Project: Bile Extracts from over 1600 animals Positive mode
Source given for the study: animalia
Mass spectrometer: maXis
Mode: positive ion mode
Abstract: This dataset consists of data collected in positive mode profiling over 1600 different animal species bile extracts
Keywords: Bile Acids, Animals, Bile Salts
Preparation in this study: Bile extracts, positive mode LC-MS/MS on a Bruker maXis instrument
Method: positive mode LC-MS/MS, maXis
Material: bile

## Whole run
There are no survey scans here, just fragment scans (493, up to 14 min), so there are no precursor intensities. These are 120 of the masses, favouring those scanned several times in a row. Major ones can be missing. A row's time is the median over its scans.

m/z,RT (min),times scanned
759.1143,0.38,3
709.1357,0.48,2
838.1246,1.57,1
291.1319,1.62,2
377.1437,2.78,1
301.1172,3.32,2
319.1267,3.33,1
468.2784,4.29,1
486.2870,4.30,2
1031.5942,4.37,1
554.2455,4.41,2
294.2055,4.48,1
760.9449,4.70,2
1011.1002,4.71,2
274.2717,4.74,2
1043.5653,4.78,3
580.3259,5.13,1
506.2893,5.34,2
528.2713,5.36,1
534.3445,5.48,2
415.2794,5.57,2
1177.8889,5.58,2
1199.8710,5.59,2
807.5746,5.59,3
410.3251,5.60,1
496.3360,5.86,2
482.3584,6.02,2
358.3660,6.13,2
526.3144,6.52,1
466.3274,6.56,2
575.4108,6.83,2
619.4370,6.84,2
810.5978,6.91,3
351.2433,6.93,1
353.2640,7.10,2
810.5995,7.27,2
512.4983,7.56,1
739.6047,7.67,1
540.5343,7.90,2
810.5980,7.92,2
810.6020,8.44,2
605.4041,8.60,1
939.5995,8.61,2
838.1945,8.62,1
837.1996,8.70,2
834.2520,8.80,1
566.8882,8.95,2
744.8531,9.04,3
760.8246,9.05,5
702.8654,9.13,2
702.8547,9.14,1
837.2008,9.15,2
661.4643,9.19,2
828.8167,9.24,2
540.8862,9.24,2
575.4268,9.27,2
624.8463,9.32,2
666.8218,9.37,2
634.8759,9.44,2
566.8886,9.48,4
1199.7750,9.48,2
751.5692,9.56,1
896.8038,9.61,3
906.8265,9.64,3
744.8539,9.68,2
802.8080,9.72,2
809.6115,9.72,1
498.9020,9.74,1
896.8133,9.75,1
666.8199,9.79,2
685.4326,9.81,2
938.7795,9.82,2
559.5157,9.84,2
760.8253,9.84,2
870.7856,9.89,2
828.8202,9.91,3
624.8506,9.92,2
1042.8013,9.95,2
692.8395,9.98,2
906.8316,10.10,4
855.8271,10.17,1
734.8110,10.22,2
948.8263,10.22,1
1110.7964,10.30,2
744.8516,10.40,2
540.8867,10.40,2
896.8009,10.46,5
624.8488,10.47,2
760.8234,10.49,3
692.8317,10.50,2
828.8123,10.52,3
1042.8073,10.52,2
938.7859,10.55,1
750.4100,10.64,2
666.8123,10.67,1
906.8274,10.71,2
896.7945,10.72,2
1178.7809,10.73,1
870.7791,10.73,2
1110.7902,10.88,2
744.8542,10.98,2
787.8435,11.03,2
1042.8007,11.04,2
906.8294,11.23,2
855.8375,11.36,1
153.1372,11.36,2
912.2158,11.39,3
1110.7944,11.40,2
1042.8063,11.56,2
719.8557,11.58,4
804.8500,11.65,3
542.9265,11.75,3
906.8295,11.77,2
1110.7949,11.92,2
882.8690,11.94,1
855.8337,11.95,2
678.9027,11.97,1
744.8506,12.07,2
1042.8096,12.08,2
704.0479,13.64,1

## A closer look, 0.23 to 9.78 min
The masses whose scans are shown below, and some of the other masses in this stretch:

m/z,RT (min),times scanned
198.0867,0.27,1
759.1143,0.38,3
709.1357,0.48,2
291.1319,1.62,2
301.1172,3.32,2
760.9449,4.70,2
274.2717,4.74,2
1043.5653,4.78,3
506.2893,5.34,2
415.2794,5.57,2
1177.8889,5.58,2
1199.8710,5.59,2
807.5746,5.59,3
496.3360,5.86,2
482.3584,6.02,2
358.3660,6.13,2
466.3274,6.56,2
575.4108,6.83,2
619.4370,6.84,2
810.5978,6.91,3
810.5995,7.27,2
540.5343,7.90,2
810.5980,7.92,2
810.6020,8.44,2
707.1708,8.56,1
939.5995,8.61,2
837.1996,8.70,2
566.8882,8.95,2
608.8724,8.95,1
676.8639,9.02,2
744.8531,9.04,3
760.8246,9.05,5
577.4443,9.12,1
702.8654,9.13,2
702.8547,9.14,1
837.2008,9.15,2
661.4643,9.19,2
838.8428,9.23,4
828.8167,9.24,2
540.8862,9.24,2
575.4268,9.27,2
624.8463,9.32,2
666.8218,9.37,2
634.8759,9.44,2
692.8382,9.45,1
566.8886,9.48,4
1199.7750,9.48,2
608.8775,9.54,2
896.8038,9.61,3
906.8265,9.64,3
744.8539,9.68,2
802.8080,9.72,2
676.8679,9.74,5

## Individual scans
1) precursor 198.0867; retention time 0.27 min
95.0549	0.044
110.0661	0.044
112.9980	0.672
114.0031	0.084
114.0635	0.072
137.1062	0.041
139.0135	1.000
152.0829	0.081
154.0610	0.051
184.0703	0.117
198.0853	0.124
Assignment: Formula C8H11N3O3 ([M+H]+), rings plus double bonds: 5. No structure assigned.
Peak formulas, by exact mass: m/z 112.9980 C3HN2O3+ loss of C5H11N; m/z 114.0635 C4H8N3O+ loss of C4H4O2; m/z 139.0135 C5H3N2O3+ loss of C3H9N; m/z 154.0610 C6H8N3O2+ loss of C2H4O; m/z 184.0703 C7H10N3O3+ loss of CH2; m/z 198.0853 precursor

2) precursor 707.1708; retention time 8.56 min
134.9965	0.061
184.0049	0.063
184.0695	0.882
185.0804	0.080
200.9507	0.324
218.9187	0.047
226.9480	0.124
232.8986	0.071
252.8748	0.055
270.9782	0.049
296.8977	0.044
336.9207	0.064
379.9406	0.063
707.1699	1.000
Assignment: Likely siloxane background ion. This scan alone may not settle the call. (p = 0.89)

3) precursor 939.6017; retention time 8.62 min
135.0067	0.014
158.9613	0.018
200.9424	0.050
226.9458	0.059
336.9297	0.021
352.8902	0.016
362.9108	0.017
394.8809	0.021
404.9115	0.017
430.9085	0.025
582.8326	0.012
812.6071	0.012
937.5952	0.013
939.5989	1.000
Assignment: Best ion formula, uncertain: C51H88O13P+. This scan alone may not settle the call.

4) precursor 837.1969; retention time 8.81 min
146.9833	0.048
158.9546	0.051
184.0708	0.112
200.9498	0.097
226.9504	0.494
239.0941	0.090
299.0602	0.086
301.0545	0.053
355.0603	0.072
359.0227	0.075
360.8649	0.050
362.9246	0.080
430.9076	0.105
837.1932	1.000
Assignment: Likely siloxane background ion. This scan alone may not settle the call. (p = 0.90)

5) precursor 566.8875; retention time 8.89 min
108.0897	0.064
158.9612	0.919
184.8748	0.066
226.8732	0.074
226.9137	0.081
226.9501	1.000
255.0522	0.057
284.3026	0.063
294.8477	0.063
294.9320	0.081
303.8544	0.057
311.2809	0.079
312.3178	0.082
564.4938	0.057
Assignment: Likely salt cluster ion. (p = 0.57)

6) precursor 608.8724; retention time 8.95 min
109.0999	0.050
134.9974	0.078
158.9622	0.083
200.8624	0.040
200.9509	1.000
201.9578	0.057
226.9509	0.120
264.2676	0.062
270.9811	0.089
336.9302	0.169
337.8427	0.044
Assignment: Likely inorganic or metal-containing ion. (p = 0.80)

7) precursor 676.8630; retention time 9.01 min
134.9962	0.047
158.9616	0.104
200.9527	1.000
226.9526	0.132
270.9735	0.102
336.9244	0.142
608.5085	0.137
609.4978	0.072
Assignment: Likely inorganic or metal-containing ion. (p = 0.80)

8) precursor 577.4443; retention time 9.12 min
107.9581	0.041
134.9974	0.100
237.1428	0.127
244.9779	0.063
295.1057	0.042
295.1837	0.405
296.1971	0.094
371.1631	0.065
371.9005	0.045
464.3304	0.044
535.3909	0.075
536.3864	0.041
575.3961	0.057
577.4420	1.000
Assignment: Best ion formula, uncertain: C35H61O6+. This scan alone may not settle the call.

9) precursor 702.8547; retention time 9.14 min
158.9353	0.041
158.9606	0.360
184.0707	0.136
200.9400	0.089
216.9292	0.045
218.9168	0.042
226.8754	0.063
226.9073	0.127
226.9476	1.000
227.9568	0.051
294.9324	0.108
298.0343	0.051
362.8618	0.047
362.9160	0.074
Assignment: Probably not a sample metabolite as such: salt cluster ion, C7H14O21P2Na9+. This scan alone may not settle the call. (p = 0.79)

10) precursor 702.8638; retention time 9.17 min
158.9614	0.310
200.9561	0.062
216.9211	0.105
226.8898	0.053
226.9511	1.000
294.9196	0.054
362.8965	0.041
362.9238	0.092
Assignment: Likely salt cluster ion. (p = 0.87)

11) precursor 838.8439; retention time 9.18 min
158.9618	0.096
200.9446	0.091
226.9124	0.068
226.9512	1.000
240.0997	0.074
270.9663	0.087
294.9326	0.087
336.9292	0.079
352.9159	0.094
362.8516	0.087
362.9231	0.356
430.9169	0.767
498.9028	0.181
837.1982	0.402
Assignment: Likely salt cluster ion. (p = 0.89)

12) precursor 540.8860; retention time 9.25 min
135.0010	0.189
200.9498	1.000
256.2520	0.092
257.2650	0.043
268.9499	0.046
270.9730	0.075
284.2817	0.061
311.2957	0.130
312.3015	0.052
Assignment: Likely inorganic or metal-containing ion. This scan alone may not settle the call. (p = 0.72)

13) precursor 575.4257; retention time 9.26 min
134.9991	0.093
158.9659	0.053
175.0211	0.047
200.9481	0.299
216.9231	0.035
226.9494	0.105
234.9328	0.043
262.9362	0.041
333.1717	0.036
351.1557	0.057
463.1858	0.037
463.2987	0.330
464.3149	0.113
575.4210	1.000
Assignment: Best ion formula, uncertain: C33H60NaO6+. This scan alone may not settle the call.

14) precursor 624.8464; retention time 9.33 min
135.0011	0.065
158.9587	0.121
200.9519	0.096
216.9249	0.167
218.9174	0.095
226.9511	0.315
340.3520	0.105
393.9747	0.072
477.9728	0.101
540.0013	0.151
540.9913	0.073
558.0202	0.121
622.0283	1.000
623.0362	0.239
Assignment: Likely inorganic or metal-containing ion. This scan alone may not settle the call. (p = 0.74)

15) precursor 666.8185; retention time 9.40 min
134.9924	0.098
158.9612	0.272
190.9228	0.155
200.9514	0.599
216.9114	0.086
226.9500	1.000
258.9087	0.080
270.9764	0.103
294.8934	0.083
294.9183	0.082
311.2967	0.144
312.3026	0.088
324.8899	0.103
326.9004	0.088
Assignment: Likely inorganic or metal-containing ion. This scan alone may not settle the call. (p = 0.74)

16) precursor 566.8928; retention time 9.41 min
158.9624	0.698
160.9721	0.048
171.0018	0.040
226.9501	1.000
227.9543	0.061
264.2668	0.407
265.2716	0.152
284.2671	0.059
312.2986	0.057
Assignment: Likely salt cluster ion. This scan alone may not settle the call. (p = 0.67)

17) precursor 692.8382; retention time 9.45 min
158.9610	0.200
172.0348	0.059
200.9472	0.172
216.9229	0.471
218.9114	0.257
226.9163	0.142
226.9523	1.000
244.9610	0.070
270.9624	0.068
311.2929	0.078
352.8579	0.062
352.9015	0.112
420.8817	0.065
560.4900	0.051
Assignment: Likely inorganic or metal-containing ion. This scan alone may not settle the call. (p = 0.59)

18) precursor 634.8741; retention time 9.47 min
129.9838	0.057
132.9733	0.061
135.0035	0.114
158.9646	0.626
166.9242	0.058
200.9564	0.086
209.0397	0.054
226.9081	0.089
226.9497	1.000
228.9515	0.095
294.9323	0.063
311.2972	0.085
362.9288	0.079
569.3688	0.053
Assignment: Likely salt cluster ion. (p = 0.80)

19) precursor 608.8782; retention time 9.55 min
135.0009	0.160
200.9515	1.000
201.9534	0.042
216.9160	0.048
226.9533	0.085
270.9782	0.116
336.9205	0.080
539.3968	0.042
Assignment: Likely inorganic or metal-containing ion. (p = 0.80)

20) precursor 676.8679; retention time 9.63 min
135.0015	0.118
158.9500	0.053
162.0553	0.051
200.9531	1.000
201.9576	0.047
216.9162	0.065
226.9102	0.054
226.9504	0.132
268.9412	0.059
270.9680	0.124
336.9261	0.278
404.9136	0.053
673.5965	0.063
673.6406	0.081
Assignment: Likely inorganic or metal-containing ion. (p = 0.80)

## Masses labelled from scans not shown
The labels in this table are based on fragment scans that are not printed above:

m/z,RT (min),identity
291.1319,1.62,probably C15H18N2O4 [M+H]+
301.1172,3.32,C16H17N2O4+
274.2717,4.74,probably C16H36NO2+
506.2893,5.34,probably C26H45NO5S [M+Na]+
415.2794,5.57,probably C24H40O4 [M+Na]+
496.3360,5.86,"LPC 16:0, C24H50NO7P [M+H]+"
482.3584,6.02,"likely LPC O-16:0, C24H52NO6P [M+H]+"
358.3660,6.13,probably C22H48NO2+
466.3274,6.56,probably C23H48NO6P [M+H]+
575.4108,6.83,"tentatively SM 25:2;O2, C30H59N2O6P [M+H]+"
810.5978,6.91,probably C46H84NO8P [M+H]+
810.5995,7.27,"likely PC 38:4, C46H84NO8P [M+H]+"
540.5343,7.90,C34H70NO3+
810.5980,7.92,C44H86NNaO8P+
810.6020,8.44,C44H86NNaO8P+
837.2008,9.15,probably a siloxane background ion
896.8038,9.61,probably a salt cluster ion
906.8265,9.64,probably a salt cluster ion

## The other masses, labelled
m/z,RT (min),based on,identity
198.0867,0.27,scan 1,probably C8H11N3O3 [M+H]+
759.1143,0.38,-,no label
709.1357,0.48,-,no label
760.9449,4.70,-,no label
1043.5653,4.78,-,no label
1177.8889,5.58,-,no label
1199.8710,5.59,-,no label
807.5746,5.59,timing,probably [2M+Na]+ of the molecule that gives 415.2794 (C24H40O4)
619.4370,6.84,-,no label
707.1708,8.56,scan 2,probably a siloxane background ion
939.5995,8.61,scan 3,tentatively C51H88O13P+
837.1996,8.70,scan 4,probably a siloxane background ion
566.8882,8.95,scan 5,probably a salt cluster ion
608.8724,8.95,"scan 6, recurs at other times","probably an inorganic or metal-containing ion (perhaps background, or a peak's tail)"
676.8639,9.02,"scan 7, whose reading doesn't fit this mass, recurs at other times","no label (perhaps background, or a peak's tail)"
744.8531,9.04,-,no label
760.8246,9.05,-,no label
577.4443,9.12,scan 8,tentatively C35H61O6+
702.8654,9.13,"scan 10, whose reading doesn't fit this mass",no label
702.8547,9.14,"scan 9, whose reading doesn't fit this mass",no label
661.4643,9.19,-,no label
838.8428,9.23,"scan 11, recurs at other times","probably a salt cluster ion (perhaps background, or a peak's tail)"
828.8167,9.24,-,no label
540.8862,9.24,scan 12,probably an inorganic or metal-containing ion
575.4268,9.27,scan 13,tentatively C33H60NaO6+
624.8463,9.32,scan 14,probably an inorganic or metal-containing ion
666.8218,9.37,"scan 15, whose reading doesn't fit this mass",no label
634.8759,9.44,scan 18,probably a salt cluster ion
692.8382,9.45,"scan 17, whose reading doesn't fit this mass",no label
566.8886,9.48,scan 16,probably a salt cluster ion
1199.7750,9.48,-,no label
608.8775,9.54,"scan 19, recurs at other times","probably an inorganic or metal-containing ion (perhaps background, or a peak's tail)"
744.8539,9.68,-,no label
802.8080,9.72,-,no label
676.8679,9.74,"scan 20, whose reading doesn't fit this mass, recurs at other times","no label (perhaps background, or a peak's tail)"

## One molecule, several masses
- At 5.57 min, 2 masses probably come from one molecule, C24H40O4: 415.2794 [M+Na]+ and 807.5746 [2M+Na]+.